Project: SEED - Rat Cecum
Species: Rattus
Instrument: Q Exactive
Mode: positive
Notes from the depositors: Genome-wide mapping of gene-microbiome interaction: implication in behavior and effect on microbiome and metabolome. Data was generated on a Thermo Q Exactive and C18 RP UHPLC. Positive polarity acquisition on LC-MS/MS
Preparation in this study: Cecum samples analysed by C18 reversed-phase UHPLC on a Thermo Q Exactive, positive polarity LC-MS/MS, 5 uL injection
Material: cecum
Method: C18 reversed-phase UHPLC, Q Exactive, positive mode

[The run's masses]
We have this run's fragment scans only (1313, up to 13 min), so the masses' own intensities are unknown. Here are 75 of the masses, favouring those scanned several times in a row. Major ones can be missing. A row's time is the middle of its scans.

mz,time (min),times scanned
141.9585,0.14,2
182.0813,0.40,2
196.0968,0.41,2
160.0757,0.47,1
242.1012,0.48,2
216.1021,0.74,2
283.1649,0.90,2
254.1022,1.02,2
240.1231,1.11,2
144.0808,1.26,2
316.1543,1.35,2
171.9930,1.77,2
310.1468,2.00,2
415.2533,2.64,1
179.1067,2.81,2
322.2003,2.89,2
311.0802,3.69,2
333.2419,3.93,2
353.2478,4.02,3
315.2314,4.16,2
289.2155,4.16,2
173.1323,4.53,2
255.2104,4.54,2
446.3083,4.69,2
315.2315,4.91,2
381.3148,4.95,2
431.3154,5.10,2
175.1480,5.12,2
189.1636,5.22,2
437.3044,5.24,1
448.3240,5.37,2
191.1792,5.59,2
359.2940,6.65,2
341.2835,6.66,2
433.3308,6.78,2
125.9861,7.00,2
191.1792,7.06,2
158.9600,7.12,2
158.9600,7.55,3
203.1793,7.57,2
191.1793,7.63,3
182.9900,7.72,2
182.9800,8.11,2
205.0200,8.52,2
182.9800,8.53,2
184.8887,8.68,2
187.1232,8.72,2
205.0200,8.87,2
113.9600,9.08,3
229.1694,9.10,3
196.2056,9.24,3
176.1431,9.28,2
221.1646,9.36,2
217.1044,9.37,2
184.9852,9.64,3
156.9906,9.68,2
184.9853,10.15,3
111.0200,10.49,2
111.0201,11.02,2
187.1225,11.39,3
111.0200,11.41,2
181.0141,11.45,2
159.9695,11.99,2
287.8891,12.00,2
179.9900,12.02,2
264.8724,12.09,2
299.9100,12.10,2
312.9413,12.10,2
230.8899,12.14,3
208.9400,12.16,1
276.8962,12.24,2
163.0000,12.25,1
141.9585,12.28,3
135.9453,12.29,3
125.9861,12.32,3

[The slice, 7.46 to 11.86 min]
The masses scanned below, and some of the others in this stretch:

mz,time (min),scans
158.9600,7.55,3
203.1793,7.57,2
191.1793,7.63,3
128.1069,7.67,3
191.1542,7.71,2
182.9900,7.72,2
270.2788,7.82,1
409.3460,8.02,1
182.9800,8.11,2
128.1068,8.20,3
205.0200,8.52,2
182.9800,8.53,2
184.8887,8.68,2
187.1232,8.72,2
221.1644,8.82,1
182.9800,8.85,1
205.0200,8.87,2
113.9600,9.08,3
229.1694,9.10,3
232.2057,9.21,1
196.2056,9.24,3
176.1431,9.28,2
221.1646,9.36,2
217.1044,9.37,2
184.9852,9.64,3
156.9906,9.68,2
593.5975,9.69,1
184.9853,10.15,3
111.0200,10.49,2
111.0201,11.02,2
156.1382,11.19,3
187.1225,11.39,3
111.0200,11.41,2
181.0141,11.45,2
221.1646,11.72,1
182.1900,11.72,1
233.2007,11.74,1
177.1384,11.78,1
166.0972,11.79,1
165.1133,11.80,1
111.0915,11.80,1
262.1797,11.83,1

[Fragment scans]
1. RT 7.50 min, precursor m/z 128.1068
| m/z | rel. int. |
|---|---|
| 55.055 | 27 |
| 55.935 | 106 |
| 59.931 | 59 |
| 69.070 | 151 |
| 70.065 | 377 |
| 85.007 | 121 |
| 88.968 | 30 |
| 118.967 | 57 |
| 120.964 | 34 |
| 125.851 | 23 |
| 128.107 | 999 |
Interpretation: Composition C7H14NO+; not identified further.
Annotated peaks: 55.055: C4H7+ (C3H7NO lost); 69.070: C5H9+ (C2H5NO lost); 70.065: C4H8N+ (C3H6O lost); 128.107: C7H14NO+ (precursor)

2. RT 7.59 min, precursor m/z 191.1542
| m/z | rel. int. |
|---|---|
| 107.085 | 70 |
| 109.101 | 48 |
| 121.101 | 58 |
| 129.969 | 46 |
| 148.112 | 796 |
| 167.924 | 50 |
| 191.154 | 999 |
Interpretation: Likely formula C12H18N2 ([M+H]+, ion C12H19N2+).
Annotated peaks: 107.085: C8H11+ (C4H8N2 lost); 109.101: C8H13+ (C4H6N2 lost); 121.101: C9H13+ (C3H6N2 lost); 148.112: C10H14N+ (C2H5N lost); 191.154: C12H19N2+ (precursor)

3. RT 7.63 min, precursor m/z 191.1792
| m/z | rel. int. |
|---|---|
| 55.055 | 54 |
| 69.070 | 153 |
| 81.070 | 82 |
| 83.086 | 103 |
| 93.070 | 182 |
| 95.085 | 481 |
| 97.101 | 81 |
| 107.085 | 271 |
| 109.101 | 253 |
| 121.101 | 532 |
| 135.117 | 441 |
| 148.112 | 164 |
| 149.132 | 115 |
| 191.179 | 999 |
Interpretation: Composition C14H23+; not identified further.
Annotated peaks: 55.055: C4H7+; 69.070: C5H9+; 81.070: C6H9+; 83.086: C6H11+; 93.070: C7H9+ (C7H14 lost); 95.085: C7H11+ (C7H12 lost); 97.101: C7H13+ (C7H10 lost); 107.085: C8H11+ (C6H12 lost); 109.101: C8H13+ (C6H10 lost); 121.101: C9H13+ (C5H10 lost); 135.117: C10H15+ (C4H8 lost); 149.132: C11H17+ (C3H6 lost); 191.179: C14H23+ (precursor)

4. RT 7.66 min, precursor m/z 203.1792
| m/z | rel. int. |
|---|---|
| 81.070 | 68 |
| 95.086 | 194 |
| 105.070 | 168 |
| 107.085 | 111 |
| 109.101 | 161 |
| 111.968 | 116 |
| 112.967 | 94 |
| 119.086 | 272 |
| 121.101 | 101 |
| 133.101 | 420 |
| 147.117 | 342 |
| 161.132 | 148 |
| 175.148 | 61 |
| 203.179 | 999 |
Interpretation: Composition C15H23+; not identified further.
Annotated peaks: 81.070: C6H9+; 95.086: C7H11+; 105.070: C8H9+ (C7H14 lost); 107.085: C8H11+ (C7H12 lost); 109.101: C8H13+ (C7H10 lost); 119.086: C9H11+ (C6H12 lost); 121.101: C9H13+ (C6H10 lost); 133.101: C10H13+ (C5H10 lost); 147.117: C11H15+ (C4H8 lost); 161.132: C12H17+ (C3H6 lost); 175.148: C13H19+ (C2H4 lost); 203.179: C15H23+ (precursor)

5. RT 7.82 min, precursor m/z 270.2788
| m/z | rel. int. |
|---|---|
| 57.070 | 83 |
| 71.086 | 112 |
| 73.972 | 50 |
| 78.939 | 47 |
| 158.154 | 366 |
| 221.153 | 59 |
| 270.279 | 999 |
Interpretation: Likely formula C17H35NO ([M+H]+, ion C17H36NO+).
Structure candidates for C17H35NO [M+H]+, most likely first: N,N-bis(2-ethylhexyl)formamide, CCCCC(CC)CN(C=O)CC(CC)CCCC: 28%; N,N-dioctylformamide, CCCCCCCCN(C=O)CCCCCCCC: 6%; N-octylnonanamide, CCCCCCCCNC(=O)CCCCCCCC: 4%; other: 62%
Annotated peaks: 57.070: C4H9+; 71.086: C5H11+; 158.154: C9H20NO+; 270.279: C17H36NO+ (precursor)

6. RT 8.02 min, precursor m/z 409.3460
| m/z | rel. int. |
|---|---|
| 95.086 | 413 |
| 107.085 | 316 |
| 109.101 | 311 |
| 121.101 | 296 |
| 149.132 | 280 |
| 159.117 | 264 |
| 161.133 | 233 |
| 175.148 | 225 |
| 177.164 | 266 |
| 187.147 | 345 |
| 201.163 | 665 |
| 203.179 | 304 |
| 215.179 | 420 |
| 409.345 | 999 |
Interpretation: Composition C29H45O+; not identified further.
Annotated peaks: 95.086: C7H11+; 107.085: C8H11+; 109.101: C8H13+; 121.101: C9H13+; 149.132: C11H17+; 159.117: C12H15+; 161.133: C12H17+; 175.148: C13H19+; 177.164: C13H21+; 187.147: C14H19+; 201.163: C15H21+; 203.179: C15H23+; 215.179: C16H23+; 409.345: C29H45O+ (precursor)

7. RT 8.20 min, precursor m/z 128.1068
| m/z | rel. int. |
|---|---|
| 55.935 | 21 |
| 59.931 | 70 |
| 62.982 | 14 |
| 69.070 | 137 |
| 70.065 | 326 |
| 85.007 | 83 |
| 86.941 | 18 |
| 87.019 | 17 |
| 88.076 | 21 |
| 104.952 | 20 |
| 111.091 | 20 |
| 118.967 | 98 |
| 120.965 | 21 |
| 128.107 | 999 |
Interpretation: Composition C7H14NO+; not identified further.
Annotated peaks: 69.070: C5H9+ (C2H5NO lost); 70.065: C4H8N+ (C3H6O lost); 88.076: C4H10NO+ (C3H4 lost); 128.107: C7H14NO+ (precursor)

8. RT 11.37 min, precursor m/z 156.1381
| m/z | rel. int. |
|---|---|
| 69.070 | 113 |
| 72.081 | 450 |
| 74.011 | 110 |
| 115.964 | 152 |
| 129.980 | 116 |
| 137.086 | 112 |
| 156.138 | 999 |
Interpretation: Composition C9H18NO+; not identified further.
Annotated peaks: 69.070: C5H9+ (C4H9NO lost); 72.081: C4H10N+ (C5H8O lost); 156.138: C9H18NO+ (precursor)

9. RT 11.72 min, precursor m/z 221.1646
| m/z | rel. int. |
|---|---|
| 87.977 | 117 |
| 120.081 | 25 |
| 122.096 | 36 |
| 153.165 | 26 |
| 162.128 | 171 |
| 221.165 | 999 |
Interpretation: Composition C13H21N2O+; not identified further.
Annotated peaks: 120.081: C8H10N+; 122.096: C8H12N+ (C5H9NO lost); 162.128: C11H16N+ (C2H5NO lost); 221.165: C13H21N2O+ (precursor)

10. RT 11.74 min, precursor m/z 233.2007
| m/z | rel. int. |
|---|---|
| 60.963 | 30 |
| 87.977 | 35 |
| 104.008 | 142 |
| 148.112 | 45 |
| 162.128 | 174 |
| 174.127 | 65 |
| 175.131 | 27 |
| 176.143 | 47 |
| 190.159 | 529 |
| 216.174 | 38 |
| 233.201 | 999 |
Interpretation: Likely formula C15H24N2 ([M+H]+, ion C15H25N2+).
Annotated peaks: 148.112: C10H14N+ (C5H11N lost); 162.128: C11H16N+ (C4H9N lost); 174.127: C12H16N+ (C3H9N lost); 176.143: C12H18N+ (C3H7N lost); 190.159: C13H20N+ (C2H5N lost); 216.174: C15H22N+ (NH3 lost); 233.201: C15H25N2+ (precursor)

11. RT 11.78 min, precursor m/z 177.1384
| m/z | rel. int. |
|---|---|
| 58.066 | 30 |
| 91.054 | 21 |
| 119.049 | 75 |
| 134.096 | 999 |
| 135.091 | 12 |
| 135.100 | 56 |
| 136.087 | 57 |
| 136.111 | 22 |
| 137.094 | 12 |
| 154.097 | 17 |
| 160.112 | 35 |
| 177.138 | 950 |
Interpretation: Likely formula C11H16N2 ([M+H]+, ion C11H17N2+).
Structure candidates for C11H16N2 [M+H]+, most likely first: 1-(3-Methylphenyl)piperazine, Cc1cccc(N2CCNCC2)c1: 20%; 1-(4-methylphenyl)piperazine, Cc1ccc(N2CCNCC2)cc1: 5%; Ortho-Methylphenylpiperazine, Cc1ccccc1N1CCNCC1: 3%; 1-methyl-3-phenylpiperazine, CN1CCNC(c2ccccc2)C1: 3%; other: 69%
Annotated peaks: 134.096: C9H12N+ (C2H5N lost); 177.138: C11H17N2+ (precursor)

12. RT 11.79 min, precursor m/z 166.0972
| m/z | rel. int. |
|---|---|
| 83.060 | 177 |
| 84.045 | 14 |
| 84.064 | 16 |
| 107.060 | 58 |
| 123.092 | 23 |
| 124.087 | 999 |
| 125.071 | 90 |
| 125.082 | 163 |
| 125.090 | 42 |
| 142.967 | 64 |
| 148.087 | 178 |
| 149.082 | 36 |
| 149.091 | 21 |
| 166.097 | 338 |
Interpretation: Likely formula C8H11N3O ([M+H]+, ion C8H12N3O+).
Structure candidates for C8H11N3O [M+H]+, most likely first: N-(2,5-dimethylpyrimidin-4-yl)acetamide, CC(=O)Nc1nc(C)ncc1C (in silico): 9%; CC(=O)Nc1cnc(C)nc1C (in silico): 4%; CC(=O)Nc1nc(C)cnc1C (in silico): 4%; other: 83%
Annotated peaks: 83.060: C4H7N2+ (C4H5NO lost); 107.060: C6H7N2+ (C2H5NO lost); 124.087: C6H10N3+ (C2H2O lost); 125.071: C6H9N2O+ (C2H3N lost); 148.087: C8H10N3+ (H2O lost); 166.097: C8H12N3O+ (precursor)

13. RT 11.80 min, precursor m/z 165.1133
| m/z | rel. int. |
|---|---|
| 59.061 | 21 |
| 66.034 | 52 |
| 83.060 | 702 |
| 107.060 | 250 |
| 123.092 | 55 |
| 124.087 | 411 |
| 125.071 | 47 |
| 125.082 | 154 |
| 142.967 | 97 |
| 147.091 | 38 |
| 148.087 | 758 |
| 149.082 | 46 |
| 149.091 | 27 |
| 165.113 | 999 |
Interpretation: Composition C8H13N4+; not identified further.
Annotated peaks: 66.034: C4H4N+ (C4H9N3 lost); 83.060: C4H7N2+ (C4H6N2 lost); 107.060: C6H7N2+ (C2H6N2 lost); 123.092: C7H11N2+ (CH2N2 lost); 124.087: C6H10N3+ (C2H3N lost); 125.082: C5H9N4+ (C3H4 lost); 148.087: C8H10N3+ (NH3 lost); 149.082: C7H9N4+ (CH4 lost); 165.113: C8H13N4+ (precursor)

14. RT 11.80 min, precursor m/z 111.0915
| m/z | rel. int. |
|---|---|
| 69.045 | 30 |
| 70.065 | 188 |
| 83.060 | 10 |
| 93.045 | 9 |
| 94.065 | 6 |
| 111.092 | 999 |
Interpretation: Composition C6H11N2+; not identified further.
Annotated peaks: 69.045: C3H5N2+ (C3H6 lost); 70.065: C4H8N+ (C2H3N lost); 83.060: C4H7N2+ (C2H4 lost); 111.092: C6H11N2+ (precursor)

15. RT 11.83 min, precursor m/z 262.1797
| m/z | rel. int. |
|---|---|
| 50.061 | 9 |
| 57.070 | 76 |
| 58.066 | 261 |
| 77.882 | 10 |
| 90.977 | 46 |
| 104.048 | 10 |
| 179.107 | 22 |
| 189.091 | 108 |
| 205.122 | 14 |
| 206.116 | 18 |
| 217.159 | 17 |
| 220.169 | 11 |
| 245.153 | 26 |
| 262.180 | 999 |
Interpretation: Composition C16H24NO2+; not identified further.
Annotated peaks: 57.070: C4H9+; 58.066: C3H8N+; 179.107: C11H15O2+ (C5H9N lost); 189.091: C12H13O2+ (C4H11N lost); 205.122: C13H17O2+ (C3H7N lost); 217.159: C15H21O+ (CH3NO lost); 220.169: C14H22NO+ (C2H2O lost); 245.153: C16H21O2+ (NH3 lost); 262.180: C16H24NO2+ (precursor)

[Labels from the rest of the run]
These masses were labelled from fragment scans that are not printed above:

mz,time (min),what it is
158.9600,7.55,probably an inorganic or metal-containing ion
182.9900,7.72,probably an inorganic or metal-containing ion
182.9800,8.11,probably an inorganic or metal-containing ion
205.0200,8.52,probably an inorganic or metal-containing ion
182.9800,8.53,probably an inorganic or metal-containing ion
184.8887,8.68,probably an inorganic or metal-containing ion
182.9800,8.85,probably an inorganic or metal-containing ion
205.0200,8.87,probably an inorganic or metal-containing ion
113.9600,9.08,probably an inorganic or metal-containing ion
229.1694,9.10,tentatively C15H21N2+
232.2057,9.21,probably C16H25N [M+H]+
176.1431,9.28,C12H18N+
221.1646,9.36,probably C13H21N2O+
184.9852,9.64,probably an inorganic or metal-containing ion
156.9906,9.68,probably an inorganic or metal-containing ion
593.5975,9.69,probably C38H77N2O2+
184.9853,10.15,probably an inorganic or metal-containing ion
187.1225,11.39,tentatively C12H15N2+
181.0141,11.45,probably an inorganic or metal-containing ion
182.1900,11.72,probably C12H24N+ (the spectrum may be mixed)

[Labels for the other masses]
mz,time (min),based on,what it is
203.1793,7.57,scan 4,C15H23+
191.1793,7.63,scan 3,C14H23+
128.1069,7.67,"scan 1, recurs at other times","C7H14NO+ (perhaps background, or a peak's tail)"
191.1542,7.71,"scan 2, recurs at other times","probably C12H18N2 [M+H]+ (perhaps background, or a peak's tail)"
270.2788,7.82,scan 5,probably C17H35NO [M+H]+
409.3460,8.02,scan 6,C29H45O+
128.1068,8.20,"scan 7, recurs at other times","C7H14NO+ (perhaps background, or a peak's tail)"
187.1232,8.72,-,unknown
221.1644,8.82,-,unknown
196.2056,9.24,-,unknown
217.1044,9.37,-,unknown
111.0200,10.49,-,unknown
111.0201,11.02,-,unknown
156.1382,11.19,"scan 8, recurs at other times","C9H18NO+ (perhaps background, or a peak's tail)"
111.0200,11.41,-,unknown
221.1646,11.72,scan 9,C13H21N2O+
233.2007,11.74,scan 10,probably C15H24N2 [M+H]+
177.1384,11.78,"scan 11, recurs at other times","probably C11H16N2 [M+H]+ (perhaps background, or a peak's tail)"
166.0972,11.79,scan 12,probably C8H11N3O [M+H]+
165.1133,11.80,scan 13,C8H13N4+
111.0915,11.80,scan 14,C6H11N2+
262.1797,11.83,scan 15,C16H24NO2+